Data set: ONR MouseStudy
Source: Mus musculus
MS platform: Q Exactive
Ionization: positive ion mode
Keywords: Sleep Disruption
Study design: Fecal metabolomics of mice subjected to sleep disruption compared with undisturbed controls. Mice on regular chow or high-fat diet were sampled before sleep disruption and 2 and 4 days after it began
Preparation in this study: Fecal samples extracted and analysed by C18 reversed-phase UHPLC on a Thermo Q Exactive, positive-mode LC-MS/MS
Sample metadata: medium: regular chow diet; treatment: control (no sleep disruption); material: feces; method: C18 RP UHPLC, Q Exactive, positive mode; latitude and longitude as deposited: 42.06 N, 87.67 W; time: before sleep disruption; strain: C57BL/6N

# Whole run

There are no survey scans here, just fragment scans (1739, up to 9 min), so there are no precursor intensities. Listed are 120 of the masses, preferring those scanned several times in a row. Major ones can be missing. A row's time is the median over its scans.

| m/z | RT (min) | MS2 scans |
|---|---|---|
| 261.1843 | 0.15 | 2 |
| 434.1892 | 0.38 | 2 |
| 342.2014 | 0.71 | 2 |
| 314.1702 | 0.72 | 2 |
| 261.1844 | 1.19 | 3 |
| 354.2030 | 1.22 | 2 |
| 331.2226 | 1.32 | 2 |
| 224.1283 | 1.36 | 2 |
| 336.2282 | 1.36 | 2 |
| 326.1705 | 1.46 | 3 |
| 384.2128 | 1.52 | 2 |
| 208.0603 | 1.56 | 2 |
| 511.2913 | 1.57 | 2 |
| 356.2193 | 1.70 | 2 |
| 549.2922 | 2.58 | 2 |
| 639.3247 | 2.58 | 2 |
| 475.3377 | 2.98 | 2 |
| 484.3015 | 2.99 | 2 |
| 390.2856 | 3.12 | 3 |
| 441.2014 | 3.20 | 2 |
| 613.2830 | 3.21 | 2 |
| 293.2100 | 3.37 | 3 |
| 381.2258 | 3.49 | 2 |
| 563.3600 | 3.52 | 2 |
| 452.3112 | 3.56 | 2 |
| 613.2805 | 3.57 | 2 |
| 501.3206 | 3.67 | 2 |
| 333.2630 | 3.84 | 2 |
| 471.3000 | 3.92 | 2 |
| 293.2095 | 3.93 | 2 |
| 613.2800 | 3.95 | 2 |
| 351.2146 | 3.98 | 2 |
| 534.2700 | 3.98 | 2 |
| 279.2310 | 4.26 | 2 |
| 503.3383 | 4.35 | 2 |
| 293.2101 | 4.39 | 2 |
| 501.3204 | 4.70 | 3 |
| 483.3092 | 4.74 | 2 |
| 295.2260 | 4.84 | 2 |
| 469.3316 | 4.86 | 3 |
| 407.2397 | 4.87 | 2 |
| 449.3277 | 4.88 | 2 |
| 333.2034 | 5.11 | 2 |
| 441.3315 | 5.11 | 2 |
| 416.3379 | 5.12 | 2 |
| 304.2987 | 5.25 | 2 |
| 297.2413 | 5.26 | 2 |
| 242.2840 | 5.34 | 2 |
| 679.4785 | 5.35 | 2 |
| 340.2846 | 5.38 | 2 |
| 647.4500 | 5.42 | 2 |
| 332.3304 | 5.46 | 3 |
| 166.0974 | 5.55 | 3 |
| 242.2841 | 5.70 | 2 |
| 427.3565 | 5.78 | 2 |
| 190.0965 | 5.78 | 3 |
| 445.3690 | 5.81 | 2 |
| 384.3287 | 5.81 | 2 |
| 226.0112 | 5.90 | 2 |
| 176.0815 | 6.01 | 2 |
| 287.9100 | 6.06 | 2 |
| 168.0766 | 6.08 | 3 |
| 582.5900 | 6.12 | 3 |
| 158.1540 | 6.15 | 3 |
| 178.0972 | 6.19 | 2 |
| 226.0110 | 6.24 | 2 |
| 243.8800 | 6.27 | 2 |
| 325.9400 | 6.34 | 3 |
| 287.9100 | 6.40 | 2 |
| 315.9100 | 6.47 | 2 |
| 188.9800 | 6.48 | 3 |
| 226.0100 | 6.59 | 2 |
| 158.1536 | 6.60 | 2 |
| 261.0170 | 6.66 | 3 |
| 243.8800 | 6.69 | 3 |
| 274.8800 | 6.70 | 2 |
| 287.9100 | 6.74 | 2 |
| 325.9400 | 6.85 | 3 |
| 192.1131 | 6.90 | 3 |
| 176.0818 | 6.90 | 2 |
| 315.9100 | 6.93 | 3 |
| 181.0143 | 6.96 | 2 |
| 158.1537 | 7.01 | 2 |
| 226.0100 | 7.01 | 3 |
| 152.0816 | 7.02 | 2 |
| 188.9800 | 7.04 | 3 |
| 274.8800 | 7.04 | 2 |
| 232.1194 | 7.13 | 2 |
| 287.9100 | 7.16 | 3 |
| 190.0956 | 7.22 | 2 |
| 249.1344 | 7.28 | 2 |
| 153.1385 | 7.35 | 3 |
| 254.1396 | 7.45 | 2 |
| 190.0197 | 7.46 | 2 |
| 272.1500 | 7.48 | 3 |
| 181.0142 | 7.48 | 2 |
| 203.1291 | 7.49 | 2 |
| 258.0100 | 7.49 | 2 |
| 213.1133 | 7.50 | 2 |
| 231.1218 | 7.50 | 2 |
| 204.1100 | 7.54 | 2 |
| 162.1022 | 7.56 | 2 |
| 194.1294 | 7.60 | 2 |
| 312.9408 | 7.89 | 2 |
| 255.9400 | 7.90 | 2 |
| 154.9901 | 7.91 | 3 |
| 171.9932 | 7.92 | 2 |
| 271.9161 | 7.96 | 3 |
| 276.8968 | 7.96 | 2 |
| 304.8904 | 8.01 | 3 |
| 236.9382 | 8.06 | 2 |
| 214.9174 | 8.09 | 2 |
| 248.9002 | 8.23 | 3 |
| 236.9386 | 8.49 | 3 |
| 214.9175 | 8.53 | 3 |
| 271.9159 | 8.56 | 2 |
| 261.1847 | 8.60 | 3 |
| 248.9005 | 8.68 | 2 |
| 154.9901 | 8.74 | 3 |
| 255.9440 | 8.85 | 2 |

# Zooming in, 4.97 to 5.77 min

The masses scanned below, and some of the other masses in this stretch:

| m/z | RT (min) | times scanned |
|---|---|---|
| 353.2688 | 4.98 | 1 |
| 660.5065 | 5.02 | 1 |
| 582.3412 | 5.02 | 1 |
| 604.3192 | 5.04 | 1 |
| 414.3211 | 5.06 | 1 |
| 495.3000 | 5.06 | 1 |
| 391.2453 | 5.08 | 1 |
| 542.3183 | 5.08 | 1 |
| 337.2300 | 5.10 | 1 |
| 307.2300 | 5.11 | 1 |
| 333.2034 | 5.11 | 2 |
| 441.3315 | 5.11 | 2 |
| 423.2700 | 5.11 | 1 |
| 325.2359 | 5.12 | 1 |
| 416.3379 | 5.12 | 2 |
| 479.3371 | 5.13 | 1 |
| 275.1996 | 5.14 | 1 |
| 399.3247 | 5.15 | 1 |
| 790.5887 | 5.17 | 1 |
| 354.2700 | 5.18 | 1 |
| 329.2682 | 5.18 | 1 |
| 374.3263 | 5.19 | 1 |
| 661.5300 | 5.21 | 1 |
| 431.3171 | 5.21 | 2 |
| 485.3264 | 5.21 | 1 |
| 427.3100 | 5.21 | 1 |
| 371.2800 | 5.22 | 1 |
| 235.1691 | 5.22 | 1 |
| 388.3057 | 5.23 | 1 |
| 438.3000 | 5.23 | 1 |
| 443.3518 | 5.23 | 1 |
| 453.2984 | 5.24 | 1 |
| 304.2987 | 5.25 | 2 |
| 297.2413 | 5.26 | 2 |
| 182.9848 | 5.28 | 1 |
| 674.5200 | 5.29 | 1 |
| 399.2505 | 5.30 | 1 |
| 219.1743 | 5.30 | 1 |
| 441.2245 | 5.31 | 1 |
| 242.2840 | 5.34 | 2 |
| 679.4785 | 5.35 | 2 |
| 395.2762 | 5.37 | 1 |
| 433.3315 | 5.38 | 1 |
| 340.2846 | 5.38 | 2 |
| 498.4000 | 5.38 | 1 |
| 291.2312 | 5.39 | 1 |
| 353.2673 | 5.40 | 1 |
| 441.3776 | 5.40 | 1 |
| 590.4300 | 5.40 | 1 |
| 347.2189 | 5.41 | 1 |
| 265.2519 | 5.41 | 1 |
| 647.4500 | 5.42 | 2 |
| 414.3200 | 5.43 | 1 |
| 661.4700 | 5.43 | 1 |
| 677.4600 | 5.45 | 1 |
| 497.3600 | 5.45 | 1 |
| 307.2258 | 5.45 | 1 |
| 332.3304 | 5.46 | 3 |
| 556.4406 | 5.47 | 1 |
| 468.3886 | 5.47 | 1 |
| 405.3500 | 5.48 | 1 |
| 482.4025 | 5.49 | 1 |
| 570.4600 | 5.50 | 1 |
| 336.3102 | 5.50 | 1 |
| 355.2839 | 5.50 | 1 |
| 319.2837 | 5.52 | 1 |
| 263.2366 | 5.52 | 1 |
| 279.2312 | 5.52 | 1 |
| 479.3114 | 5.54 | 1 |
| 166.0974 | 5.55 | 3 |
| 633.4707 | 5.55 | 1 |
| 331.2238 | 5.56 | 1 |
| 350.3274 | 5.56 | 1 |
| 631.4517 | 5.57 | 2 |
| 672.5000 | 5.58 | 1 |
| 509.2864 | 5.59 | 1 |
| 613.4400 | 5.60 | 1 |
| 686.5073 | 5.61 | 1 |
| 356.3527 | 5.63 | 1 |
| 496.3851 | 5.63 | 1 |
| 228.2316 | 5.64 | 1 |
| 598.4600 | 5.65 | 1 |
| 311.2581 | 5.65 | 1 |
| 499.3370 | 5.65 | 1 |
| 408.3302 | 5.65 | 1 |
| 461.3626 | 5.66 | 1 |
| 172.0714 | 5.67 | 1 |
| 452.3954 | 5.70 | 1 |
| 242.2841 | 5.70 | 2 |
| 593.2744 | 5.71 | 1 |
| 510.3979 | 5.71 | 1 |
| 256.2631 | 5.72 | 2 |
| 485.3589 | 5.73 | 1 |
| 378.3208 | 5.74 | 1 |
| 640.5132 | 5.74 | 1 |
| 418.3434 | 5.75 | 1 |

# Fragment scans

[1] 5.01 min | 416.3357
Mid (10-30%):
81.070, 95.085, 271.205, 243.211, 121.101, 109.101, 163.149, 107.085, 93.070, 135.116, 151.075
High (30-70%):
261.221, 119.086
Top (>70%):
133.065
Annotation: Low-mass fragments fit 163.149 C12H19+, 135.116 C10H15+, 121.101 C9H13+, 119.086 C9H11+, 109.101 C8H13+, 107.085 C8H11+, 95.085 C7H11+, 93.070 C7H9+, 81.070 C6H9+. Formula candidates: C23H46NO5+ 0.26. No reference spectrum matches.

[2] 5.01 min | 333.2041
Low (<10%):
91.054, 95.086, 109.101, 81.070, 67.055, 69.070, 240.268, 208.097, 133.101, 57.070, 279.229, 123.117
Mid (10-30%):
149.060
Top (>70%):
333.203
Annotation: Best ion formula, uncertain: C18H30NaO4+. (p = 0.58).
Annotated peaks:
  333.203 C18H30NaO4+ (precursor)
  149.060 C9H9O2+
  133.101 C10H13+
  123.117 C9H15+
  109.101 C8H13+
  95.086 C7H11+
  91.054 C7H7+
  81.070 C6H9+
  69.070 C5H9+
  67.055 C5H7+
  57.070 C4H9+

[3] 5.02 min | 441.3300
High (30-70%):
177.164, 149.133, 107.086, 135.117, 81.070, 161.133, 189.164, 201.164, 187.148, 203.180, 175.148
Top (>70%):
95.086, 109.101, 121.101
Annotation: Low-mass fragments fit 161.133 C12H17+, 149.133 C11H17+, 135.117 C10H15+, 121.101 C9H13+, 109.101 C8H13+, 107.086 C8H11+, 95.086 C7H11+, 81.070 C6H9+. Formula candidates: C24H45N2O5+ 0.11. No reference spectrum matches.

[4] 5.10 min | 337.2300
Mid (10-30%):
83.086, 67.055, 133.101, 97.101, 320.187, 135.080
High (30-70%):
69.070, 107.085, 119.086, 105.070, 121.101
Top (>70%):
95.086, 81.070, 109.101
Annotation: Low-mass fragments fit 133.101 C10H13+, 121.101 C9H13+, 119.086 C9H11+, 109.101 C8H13+, 107.085 C8H11+, 105.070 C8H9+, 97.101 C7H13+, 95.086 C7H11+, 83.086 C6H11+, 81.070 C6H9+, 69.070 C5H9+, 67.055 C5H7+. Formula candidates: C19H33N2OS+ 0.31. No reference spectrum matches.

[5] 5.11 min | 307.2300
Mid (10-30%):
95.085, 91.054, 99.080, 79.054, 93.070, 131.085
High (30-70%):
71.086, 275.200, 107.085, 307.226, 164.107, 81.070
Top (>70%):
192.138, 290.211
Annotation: Low-mass fragments fit 107.085 C8H11+, 95.085 C7H11+, 93.070 C7H9+, 91.054 C7H7+, 81.070 C6H9+, 79.054 C6H7+, 71.086 C5H11+. Often a marker: 91.054 (benzyl or tropylium); isomers are possible. No formula scored well. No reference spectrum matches.

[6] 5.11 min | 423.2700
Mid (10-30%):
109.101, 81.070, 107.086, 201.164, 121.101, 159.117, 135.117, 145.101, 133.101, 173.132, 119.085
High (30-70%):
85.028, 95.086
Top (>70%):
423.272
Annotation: Low-mass fragments fit 173.132 C13H17+, 159.117 C12H15+, 145.101 C11H13+, 135.117 C10H15+, 133.101 C10H13+, 121.101 C9H13+, 119.085 C9H11+, 109.101 C8H13+, 107.086 C8H11+, 95.086 C7H11+, 85.028 C4H5O2+, 81.070 C6H9+. Formula candidates: C19H39N2O8+ 0.17. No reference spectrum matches.

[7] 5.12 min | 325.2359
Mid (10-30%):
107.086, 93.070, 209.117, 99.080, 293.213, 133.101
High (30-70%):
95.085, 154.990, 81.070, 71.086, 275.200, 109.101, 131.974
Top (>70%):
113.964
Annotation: Ion formula C19H33O4+; adduct and structure open. (p = 0.99).
Annotated peaks:
  293.213 C18H29O3+ (loss of CH4O)
  275.200 C18H27O2+
  209.117 C12H17O3+
  133.101 C10H13+
  109.101 C8H13+
  107.086 C8H11+
  99.080 C6H11O+
  95.085 C7H11+
  93.070 C7H9+
  81.070 C6H9+
  71.086 C5H11+

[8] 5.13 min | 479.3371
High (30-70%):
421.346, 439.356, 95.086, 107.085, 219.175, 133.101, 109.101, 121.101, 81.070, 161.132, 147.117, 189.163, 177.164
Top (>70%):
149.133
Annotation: C28H47O6+; most likely C28H46O6 as [M+H]+. No structure assigned. This scan alone may not settle the call. (p = 0.75).
Annotated peaks:
  219.175 C15H23O+
  189.163 C14H21+
  177.164 C13H21+
  161.132 C12H17+
  149.133 C11H17+
  147.117 C11H15+
  133.101 C10H13+
  121.101 C9H13+
  109.101 C8H13+
  107.085 C8H11+
  95.086 C7H11+
  81.070 C6H9+

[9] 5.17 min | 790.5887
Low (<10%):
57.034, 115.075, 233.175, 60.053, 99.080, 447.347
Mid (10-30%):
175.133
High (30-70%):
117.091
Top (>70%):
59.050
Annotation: [M+NH4]+ of C39H80O14, probably CC(O)COC(C)COC(C)COC(C)COC(C)COC(C)COC(C)COC(C)COC(C)COC(C)COC(C)COC(C)COC(C)CO. (p = 0.77). Likely class: Organooxygen compounds.
Annotated peaks:
  175.133 C9H19O3+
  117.091 C6H13O2+
  115.075 C6H11O2+
  59.050 C3H7O+
  57.034 C3H5O+
Structure candidates for C39H80O14 [M+NH4]+, most likely first:
  CC(O)COC(C)COC(C)COC(C)COC(C)COC(C)COC(C)COC(C)COC(C)COC(C)COC(C)COC(C)COC(C)CO (77%)
  other (23%)

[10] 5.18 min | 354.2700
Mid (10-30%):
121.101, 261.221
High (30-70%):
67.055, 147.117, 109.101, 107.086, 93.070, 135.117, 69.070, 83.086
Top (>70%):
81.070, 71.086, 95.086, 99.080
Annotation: Low-mass fragments fit 147.117 C11H15+, 135.117 C10H15+, 121.101 C9H13+, 109.101 C8H13+, 107.086 C8H11+, 95.086 C7H11+, 93.070 C7H9+, 83.086 C6H11+, 81.070 C6H9+, 71.086 C5H11+, 69.070 C5H9+, 67.055 C5H7+. No formula scored well. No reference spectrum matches.

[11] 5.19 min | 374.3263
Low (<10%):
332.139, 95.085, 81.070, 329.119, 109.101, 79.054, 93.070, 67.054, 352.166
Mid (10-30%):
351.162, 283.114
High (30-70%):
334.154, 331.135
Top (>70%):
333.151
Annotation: Low-mass fragments fit 109.101 C8H13+, 95.085 C7H11+, 81.070 C6H9+, 79.054 C6H7+. No formula scored well. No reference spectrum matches.

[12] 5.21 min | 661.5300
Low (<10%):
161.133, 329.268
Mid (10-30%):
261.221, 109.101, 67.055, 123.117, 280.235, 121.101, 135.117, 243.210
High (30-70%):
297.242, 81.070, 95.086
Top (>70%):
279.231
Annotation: Low-mass fragments fit 161.133 C12H17+, 135.117 C10H15+, 123.117 C9H15+, 121.101 C9H13+, 109.101 C8H13+, 95.086 C7H11+, 81.070 C6H9+, 67.055 C5H7+. Formula candidates: C43H69N2O3+ 0.11. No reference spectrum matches.

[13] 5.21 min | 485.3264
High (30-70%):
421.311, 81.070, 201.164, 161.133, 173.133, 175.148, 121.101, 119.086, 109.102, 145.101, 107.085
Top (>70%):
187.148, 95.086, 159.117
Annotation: Losses from the precursor: CH2O2 + H2O to 421.311. Low-mass fragments fit 173.133 C13H17+, 161.133 C12H17+, 159.117 C12H15+, 145.101 C11H13+, 121.101 C9H13+, 119.086 C9H11+, 109.102 C8H13+, 107.085 C8H11+, 95.086 C7H11+, 81.070 C6H9+. No formula scored well. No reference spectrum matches.

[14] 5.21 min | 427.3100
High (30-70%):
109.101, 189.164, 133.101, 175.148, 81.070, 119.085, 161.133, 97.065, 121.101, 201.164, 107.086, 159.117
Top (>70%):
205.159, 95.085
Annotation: Low-mass fragments fit 161.133 C12H17+, 159.117 C12H15+, 133.101 C10H13+, 121.101 C9H13+, 119.085 C9H11+, 109.101 C8H13+, 107.086 C8H11+, 95.085 C7H11+, 81.070 C6H9+. No formula scored well. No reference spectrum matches.

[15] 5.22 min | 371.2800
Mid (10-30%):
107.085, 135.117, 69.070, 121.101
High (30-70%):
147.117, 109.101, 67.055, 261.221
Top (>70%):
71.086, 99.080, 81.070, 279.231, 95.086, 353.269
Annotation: Likely the lipid MG 18:2;O (C21H38O5, [M+H]+). (p = 0.70).
Annotated peaks:
  353.269 C21H37O4+ (loss of H2O)
  279.231 C18H31O2+ (loss of C3H8O3)
  261.221 C18H29O+
  147.117 C11H15+
  135.117 C10H15+
  121.101 C9H13+
  109.101 C8H13+
  107.085 C8H11+
  99.080 C6H11O+
  95.086 C7H11+
  81.070 C6H9+
  71.086 C5H11+
  69.070 C5H9+
  67.055 C5H7+

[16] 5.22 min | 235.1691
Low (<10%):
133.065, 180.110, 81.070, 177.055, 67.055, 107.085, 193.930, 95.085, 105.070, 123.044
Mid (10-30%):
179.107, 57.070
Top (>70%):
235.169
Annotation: [M+H]+ of C15H22O2, probably 3,5-Ditert-butyl-4-hydroxybenzaldehyde, CC(C)(C)c1cc(C=O)cc(C(C)(C)C)c1O. (p = 0.87).
Annotated peaks:
  235.169 C15H23O2+ (precursor)
  179.107 C11H15O2+ (piece *c1cc(C=O)cc(C(C)(C)C)c1O)
  133.065 C9H9O+
  57.070 C4H9+ (piece *C(C)(C)C)
Structure candidates for C15H22O2 [M+H]+, most likely first:
  3,5-Ditert-butyl-4-hydroxybenzaldehyde, CC(C)(C)c1cc(C=O)cc(C(C)(C)C)c1O (87%)
  3,5-Di-tert-butylsalicylaldehyde, CC(C)(C)c1cc(C=O)c(O)c(C(C)(C)C)c1 (6%)
  other (7%)

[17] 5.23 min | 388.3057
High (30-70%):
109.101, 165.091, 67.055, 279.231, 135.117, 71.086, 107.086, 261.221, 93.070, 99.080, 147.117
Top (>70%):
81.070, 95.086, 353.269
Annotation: Comes out with scan 15, and together they fit one molecule, C21H38O5, as [M+H]+ there and [M+NH4]+ here. The ion is then C21H42NO5+.
Annotated peaks:
  353.269 C21H37O4+ (loss of H2O + NH3)
  279.231 C18H31O2+
  261.221 C18H29O+
  165.091 C10H13O2+
  147.117 C11H15+
  135.117 C10H15+
  109.101 C8H13+
  107.086 C8H11+
  99.080 C6H11O+
  95.086 C7H11+
  93.070 C7H9+
  81.070 C6H9+
  71.086 C5H11+
  67.055 C5H7+

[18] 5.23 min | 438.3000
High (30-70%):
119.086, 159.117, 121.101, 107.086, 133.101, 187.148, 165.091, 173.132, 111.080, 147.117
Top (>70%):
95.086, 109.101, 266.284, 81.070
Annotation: Likely the lipid LPE O-16:1 (C21H44NO6P, [M+H]+). This scan alone may not settle the call. (p = 0.76).
Annotated peaks:
  266.284 C18H36N+
  187.148 C14H19+
  173.132 C13H17+
  165.091 C10H13O2+
  159.117 C12H15+
  147.117 C11H15+
  133.101 C10H13+
  121.101 C9H13+
  119.086 C9H11+
  111.080 C7H11O+
  109.101 C8H13+
  107.086 C8H11+
  95.086 C7H11+
  81.070 C6H9+

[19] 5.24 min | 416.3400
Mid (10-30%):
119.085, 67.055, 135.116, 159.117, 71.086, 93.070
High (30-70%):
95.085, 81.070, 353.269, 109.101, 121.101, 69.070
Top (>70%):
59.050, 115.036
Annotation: Best ion formula, uncertain: C23H46NO5+. This ion alone may not settle the call. (p = 0.58).
Annotated peaks:
  353.269 C21H37O4+
  159.117 C12H15+
  135.116 C10H15+
  121.101 C9H13+
  119.085 C9H11+
  109.101 C8H13+
  95.085 C7H11+
  93.070 C7H9+
  81.070 C6H9+
  71.086 C5H11+
  69.070 C5H9+
  67.055 C5H7+
  59.050 C3H7O+

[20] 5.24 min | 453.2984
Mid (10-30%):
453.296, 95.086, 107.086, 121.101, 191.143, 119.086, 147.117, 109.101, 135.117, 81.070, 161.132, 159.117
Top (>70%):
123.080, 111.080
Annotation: C29H41O4+; most likely C29H40O4 as [M+H]+. No structure assigned. (p = 0.86).
Annotated peaks:
  453.296 C29H41O4+ (precursor)
  191.143 C13H19O+
  161.132 C12H17+
  159.117 C12H15+
  147.117 C11H15+
  135.117 C10H15+
  123.080 C8H11O+
  121.101 C9H13+
  119.086 C9H11+
  111.080 C7H11O+
  109.101 C8H13+
  107.086 C8H11+
  95.086 C7H11+
  81.070 C6H9+

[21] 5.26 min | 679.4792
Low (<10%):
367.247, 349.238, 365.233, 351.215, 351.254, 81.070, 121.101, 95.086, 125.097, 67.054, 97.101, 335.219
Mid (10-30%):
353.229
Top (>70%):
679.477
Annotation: Low-mass fragments fit 125.097 C8H13O+, 121.101 C9H13+, 97.101 C7H13+, 95.086 C7H11+, 81.070 C6H9+, 67.054 C5H7+. No formula scored well. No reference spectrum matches.

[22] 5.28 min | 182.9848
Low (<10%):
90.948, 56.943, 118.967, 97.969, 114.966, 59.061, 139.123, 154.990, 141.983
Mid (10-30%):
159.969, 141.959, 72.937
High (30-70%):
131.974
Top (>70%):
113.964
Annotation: Reads as inorganic or metal-containing ion. (p = 0.80)

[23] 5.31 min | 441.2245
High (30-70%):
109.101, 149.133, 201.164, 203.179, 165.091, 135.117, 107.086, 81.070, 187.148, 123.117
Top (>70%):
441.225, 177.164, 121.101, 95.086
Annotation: Best ion formula, uncertain: C24H34NaO6+. This ion alone may not settle the call. (p = 0.86).
Annotated peaks:
  441.225 C24H34NaO6+ (precursor)
  203.179 C15H23+
  201.164 C15H21+
  187.148 C14H19+
  177.164 C13H21+
  165.091 C10H13O2+
  149.133 C11H17+
  135.117 C10H15+
  123.117 C9H15+
  121.101 C9H13+
  109.101 C8H13+
  107.086 C8H11+
  95.086 C7H11+
  81.070 C6H9+

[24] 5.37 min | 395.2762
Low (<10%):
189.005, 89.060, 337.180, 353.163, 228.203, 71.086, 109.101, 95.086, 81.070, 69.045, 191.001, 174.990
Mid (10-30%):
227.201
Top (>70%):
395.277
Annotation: Best ion formula, uncertain: C21H40NaO5+. (p = 0.56).
Annotated peaks:
  395.277 C21H40NaO5+ (precursor)
  227.201 C14H27O2+
  109.101 C8H13+
  95.086 C7H11+
  81.070 C6H9+
  71.086 C5H11+
Structure candidates for C21H40O5 [M+Na]+, most likely first:
  2-[2-(2-prop-2-enoxyethoxy)ethoxy]ethyl dodecanoate, C=CCOCCOCCOCCOC(=O)CCCCCCCCCCC (33%)
  other (67%)

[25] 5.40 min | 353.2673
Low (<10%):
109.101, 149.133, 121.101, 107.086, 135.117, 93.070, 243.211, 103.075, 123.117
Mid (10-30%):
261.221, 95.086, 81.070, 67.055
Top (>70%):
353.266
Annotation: A weak lead: MG 18:3, C21H36O4, [M+H]+. (p = 0.56).
Annotated peaks:
  353.266 C21H37O4+ (precursor)
  261.221 C18H29O+ (loss of C3H8O3)
  243.211 C18H27+
  149.133 C11H17+
  135.117 C10H15+
  123.117 C9H15+
  121.101 C9H13+
  109.101 C8H13+
  107.086 C8H11+
  103.075 C5H11O2+
  95.086 C7H11+
  93.070 C7H9+
  81.070 C6H9+
  67.055 C5H7+

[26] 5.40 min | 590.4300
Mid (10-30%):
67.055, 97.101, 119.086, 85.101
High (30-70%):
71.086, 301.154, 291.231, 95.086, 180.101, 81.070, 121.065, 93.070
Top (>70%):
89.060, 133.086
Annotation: Best ion formula, uncertain: C31H60NO9+. This scan alone may not settle the call. (p = 0.57).
Annotated peaks:
  291.231 C19H31O2+
  180.101 C10H14NO2+
  121.065 C8H9O+
  119.086 C9H11+
  97.101 C7H13+
  95.086 C7H11+
  93.070 C7H9+
  85.101 C6H13+
  81.070 C6H9+
  71.086 C5H11+
  67.055 C5H7+

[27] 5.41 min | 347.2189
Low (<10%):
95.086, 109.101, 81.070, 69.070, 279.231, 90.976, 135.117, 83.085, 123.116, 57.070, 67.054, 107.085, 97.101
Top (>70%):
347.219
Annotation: C19H32NaO4+; most likely C19H32O4 as [M+Na]+. No structure assigned. (p = 0.77).
Annotated peaks:
  347.219 C19H32NaO4+ (precursor)
  135.117 C10H15+
  123.116 C9H15+
  109.101 C8H13+
  107.085 C8H11+
  97.101 C7H13+
  95.086 C7H11+
  83.085 C6H11+
  81.070 C6H9+
  69.070 C5H9+
  67.054 C5H7+
  57.070 C4H9+

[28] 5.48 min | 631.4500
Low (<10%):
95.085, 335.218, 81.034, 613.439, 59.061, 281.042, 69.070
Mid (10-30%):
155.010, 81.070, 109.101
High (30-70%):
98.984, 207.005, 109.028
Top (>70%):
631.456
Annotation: Best ion formula, uncertain: C36H64NaO7+. This scan alone may not settle the call. (p = 0.69).
Annotated peaks:
  631.456 C36H64NaO7+ (precursor)
  335.218 C18H32NaO4+
  109.101 C8H13+
  109.028 C6H5O2+
  95.085 C7H11+
  81.070 C6H9+
  81.034 C5H5O+
  69.070 C5H9+

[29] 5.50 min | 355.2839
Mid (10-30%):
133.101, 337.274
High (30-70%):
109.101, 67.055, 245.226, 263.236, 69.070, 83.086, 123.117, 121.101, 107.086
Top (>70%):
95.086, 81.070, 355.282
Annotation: C21H39O4+; most likely C21H38O4 as [M+H]+. No structure assigned. (p = 0.97).
Annotated peaks:
  355.282 C21H39O4+ (precursor)
  337.274 C21H37O3+ (loss of H2O)
  263.236 C18H31O+ (loss of C3H8O3)
  245.226 C18H29+
  133.101 C10H13+
  123.117 C9H15+
  121.101 C9H13+
  109.101 C8H13+
  107.086 C8H11+
  95.086 C7H11+
  83.086 C6H11+
  81.070 C6H9+
  69.070 C5H9+
  67.055 C5H7+

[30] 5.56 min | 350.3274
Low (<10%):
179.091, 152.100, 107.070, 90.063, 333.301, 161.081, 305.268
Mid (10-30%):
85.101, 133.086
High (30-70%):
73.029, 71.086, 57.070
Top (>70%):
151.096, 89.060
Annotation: Tentatively 2-[2-(2-tridecoxyethoxy)ethoxy]ethanol, CCCCCCCCCCCCCOCCOCCOCCO or a related isomer (C19H40O4, [M+NH4]+). (p = 0.64). Likely class: Organooxygen compounds.
Annotated peaks:
  151.096 C6H15O4+
  107.070 C4H11O3+
  85.101 C6H13+
  73.029 C3H5O2+
  71.086 C5H11+
  57.070 C4H9+

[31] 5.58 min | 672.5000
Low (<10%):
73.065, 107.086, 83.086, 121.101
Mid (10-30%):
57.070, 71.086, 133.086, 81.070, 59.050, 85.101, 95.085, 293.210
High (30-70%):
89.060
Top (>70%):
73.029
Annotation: Low-mass fragments fit 121.101 C9H13+, 107.086 C8H11+, 95.085 C7H11+, 89.060 C4H9O2+, 85.101 C6H13+, 83.086 C6H11+, 81.070 C6H9+, 73.029 C3H5O2+, 71.086 C5H11+, 59.050 C3H7O+, 57.070 C4H9+. Often a marker: 89.060 (polyethylene glycol unit); isomers are possible. No formula scored well. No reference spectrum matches.

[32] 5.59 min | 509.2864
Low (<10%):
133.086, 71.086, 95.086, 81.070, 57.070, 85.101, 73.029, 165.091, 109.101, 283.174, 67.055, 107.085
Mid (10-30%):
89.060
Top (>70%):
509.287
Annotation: C29H42NaO6+; most likely C29H42O6 as [M+Na]+. No structure assigned. This ion alone may not settle the call. (p = 0.72).
Annotated peaks:
  509.287 C29H42NaO6+ (precursor)
  165.091 C10H13O2+
  109.101 C8H13+
  107.085 C8H11+
  95.086 C7H11+
  85.101 C6H13+
  81.070 C6H9+
  73.029 C3H5O2+
  71.086 C5H11+
  67.055 C5H7+
  57.070 C4H9+

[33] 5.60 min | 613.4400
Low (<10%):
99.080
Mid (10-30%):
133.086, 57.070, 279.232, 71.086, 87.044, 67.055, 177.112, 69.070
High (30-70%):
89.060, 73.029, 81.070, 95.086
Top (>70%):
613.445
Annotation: Best ion formula, uncertain: C36H62NaO6+. This scan alone may not settle the call. (p = 0.73).
Annotated peaks:
  613.445 C36H62NaO6+ (precursor)
  279.232 C18H31O2+
  99.080 C6H11O+
  95.086 C7H11+
  87.044 C4H7O2+
  81.070 C6H9+
  73.029 C3H5O2+
  71.086 C5H11+
  69.070 C5H9+
  67.055 C5H7+
  57.070 C4H9+

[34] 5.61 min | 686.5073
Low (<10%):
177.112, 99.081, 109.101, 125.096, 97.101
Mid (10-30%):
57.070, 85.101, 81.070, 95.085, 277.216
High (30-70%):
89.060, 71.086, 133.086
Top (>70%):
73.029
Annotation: C34H72NO12+; most likely C34H68O12 as [M+NH4]+. No structure assigned. (p = 0.86). Likely class: Carboxylic acids and derivatives. This scan alone may not settle the call.
Annotated peaks:
  277.216 C18H29O2+
  177.112 C8H17O4+
  133.086 C6H13O3+
  125.096 C8H13O+
  109.101 C8H13+
  99.081 C6H11O+
  97.101 C7H13+
  95.085 C7H11+
  89.060 C4H9O2+
  85.101 C6H13+
  81.070 C6H9+
  73.029 C3H5O2+
  71.086 C5H11+
  57.070 C4H9+
Structure candidates for C34H68O12 [M+NH4]+, most likely first:
  CCCCCCCCCCCCCOCCOCCOCCOCCOCCOCCOCCOCCOCCOCCC(=O)O (14%)
  CCCCCCCCCCCCCOCCOCCOCCOCCOCCOCCOCCOCCOCCOCCOC=O (in silico) (10%)
  other (76%)

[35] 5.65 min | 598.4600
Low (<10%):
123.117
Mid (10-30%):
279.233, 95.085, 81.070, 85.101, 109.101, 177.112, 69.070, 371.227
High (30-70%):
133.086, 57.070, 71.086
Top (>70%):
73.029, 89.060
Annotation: Low-mass fragments fit 123.117 C9H15+, 109.101 C8H13+, 95.085 C7H11+, 89.060 C4H9O2+, 85.101 C6H13+, 81.070 C6H9+, 73.029 C3H5O2+, 71.086 C5H11+, 69.070 C5H9+, 57.070 C4H9+. Often a marker: 89.060 (polyethylene glycol unit); isomers are possible. No formula scored well. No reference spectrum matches.

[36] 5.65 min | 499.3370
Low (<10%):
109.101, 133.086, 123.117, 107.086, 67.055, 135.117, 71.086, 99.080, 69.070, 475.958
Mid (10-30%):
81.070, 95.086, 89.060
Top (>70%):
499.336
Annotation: Low-mass fragments fit 135.117 C10H15+, 123.117 C9H15+, 109.101 C8H13+, 107.086 C8H11+, 95.086 C7H11+, 89.060 C4H9O2+, 81.070 C6H9+, 71.086 C5H11+, 69.070 C5H9+, 67.055 C5H7+. Often a marker: 89.060 (polyethylene glycol unit); isomers are possible. Formula candidates: C26H47N2O7+ 0.14. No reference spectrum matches.

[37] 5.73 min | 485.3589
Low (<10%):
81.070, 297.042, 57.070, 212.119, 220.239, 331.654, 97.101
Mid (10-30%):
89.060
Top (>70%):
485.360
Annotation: Best ion formula, uncertain: C29H50NaO4+. This ion alone may not settle the call. (p = 0.81).
Annotated peaks:
  485.360 C29H50NaO4+ (precursor)
  212.119 C15H16O+•
  97.101 C7H13+
  81.070 C6H9+
  57.070 C4H9+

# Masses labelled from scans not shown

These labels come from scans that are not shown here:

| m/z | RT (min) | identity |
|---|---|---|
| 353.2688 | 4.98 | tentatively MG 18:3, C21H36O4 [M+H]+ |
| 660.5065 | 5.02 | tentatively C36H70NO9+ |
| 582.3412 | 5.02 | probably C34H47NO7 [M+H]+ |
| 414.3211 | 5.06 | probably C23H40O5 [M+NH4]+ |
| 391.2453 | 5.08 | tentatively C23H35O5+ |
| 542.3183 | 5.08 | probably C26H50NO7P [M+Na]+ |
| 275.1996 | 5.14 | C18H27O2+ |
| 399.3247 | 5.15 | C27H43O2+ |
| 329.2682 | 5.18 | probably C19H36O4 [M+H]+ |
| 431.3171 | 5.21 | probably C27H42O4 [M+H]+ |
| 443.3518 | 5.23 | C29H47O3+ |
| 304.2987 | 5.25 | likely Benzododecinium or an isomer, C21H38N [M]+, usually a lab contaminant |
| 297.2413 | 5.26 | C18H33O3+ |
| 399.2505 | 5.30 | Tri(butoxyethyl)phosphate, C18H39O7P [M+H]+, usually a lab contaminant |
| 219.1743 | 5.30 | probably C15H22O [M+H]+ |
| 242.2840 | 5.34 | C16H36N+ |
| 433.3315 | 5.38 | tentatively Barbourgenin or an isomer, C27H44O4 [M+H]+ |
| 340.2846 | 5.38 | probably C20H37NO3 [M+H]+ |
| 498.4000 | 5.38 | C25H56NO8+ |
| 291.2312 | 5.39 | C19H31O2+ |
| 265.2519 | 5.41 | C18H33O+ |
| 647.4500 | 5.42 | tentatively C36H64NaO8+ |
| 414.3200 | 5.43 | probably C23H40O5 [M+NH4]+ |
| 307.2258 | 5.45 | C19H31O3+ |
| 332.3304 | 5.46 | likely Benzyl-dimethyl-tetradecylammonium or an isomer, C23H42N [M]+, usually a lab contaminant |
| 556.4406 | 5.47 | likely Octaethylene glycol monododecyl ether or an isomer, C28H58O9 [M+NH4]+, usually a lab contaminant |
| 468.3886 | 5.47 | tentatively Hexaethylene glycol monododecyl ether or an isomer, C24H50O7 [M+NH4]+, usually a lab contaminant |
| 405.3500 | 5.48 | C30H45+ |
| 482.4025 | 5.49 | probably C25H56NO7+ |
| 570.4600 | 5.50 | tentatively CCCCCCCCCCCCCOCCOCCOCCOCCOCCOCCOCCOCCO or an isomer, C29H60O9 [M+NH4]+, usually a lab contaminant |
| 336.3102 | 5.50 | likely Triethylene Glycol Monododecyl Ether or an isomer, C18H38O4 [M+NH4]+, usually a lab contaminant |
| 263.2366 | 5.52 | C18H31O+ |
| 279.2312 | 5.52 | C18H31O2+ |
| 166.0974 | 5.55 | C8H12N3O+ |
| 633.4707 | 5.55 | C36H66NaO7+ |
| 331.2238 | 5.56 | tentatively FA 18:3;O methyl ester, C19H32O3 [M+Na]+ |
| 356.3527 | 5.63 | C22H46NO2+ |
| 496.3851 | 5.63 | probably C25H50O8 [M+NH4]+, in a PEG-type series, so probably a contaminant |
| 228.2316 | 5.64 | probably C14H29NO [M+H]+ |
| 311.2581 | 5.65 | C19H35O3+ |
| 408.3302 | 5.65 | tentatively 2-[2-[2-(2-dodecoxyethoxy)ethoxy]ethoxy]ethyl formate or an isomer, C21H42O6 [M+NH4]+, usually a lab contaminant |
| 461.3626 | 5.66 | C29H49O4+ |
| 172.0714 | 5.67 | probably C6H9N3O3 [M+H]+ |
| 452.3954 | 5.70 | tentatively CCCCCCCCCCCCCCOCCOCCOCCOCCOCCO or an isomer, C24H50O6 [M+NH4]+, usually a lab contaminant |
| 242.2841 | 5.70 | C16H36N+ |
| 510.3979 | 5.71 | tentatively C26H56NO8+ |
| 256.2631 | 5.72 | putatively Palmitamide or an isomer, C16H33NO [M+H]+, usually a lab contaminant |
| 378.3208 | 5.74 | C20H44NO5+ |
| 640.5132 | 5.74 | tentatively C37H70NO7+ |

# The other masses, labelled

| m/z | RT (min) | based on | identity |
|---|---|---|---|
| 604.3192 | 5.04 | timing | probably [M+Na]+ of the molecule that gives 582.3412 (C34H47NO7) |
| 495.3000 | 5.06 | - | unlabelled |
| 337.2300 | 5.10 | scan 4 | unlabelled |
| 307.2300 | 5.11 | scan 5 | unlabelled |
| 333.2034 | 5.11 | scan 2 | tentatively C18H30NaO4+ |
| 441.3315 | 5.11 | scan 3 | unlabelled |
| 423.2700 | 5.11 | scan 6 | unlabelled |
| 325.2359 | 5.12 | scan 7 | C19H33O4+ |
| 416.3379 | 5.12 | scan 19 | tentatively C23H46NO5+ |
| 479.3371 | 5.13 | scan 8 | probably C28H46O6 [M+H]+ |
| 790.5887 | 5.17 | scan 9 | likely CC(O)COC(C)COC(C)COC(C)COC(C)COC(C)COC(C)COC(C)COC(C)COC(C)COC(C)COC(C)COC(C)CO, C39H80O14 [M+NH4]+, usually a lab contaminant |
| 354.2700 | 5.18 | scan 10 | unlabelled |
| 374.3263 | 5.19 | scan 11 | unlabelled |
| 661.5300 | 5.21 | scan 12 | unlabelled |
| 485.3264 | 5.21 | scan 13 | unlabelled |
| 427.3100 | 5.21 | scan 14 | unlabelled |
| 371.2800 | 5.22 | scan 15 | likely MG 18:2;O, C21H38O5 [M+H]+ |
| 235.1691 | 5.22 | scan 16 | likely 3,5-Ditert-butyl-4-hydroxybenzaldehyde, C15H22O2 [M+H]+, usually a lab contaminant |
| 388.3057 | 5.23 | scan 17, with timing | probably [M+NH4]+ of the molecule that gives 371.2800 (likely MG 18:2;O) |
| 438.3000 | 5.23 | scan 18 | likely LPE O-16:1, C21H44NO6P [M+H]+ |
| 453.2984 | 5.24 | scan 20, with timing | probably C29H40O4 [M+H]+, though it may just be [M+Na]+ of the molecule that gives 431.3171 (C27H42O4) |
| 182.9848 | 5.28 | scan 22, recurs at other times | probably an inorganic or metal-containing ion (perhaps background, or a peak's tail) |
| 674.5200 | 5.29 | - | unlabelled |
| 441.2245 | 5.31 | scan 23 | tentatively C24H34NaO6+ |
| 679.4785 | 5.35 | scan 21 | unlabelled |
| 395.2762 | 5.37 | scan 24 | tentatively C21H40NaO5+ |
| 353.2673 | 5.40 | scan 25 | tentatively MG 18:3, C21H36O4 [M+H]+ |
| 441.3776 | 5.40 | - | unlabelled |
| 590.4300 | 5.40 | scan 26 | tentatively C31H60NO9+ |
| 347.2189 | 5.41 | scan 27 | probably C19H32O4 [M+Na]+ |
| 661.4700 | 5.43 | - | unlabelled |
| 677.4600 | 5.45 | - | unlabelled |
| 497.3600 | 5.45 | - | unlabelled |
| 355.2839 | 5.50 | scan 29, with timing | probably C21H38O4 [M+H]+, though it may just be [M+Na]+ of the molecule that gives 350.3274 (tentatively 2-[2-(2-tridecoxyethoxy)ethoxy]ethanol or an isomer), usually a lab contaminant |
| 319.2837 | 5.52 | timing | probably [M+H]+ of the molecule that gives 336.3102 (likely Triethylene Glycol Monododecyl Ether or an isomer), usually a lab contaminant |
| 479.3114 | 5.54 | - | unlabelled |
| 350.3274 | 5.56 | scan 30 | tentatively 2-[2-(2-tridecoxyethoxy)ethoxy]ethanol or an isomer, C19H40O4 [M+NH4]+, usually a lab contaminant |
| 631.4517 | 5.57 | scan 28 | tentatively C36H64NaO7+ |
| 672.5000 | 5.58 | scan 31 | unlabelled |
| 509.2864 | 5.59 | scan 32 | probably C29H42O6 [M+Na]+ |
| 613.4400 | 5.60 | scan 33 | tentatively C36H62NaO6+ |
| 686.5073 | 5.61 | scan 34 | probably C34H68O12 [M+NH4]+ |
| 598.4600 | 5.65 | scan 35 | unlabelled |
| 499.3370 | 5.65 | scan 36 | unlabelled |
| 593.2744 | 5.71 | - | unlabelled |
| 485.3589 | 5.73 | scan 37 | tentatively C29H50NaO4+ |
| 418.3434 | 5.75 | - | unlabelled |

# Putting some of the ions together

- At 5.02 min, 2 masses probably come from one molecule, C34H47NO7: 582.3412 [M+H]+ and 604.3192 [M+Na]+.
- At 5.22 min, 2 masses probably come from one molecule, likely MG 18:2;O (C21H38O5): 371.2800 [M+H]+ and 388.3057 [M+NH4]+.
- At 5.50 min, 2 masses probably come from one molecule, likely Triethylene Glycol Monododecyl Ether or an isomer (C18H38O4), usually a lab contaminant: 336.3102 [M+NH4]+ and 319.2837 [M+H]+.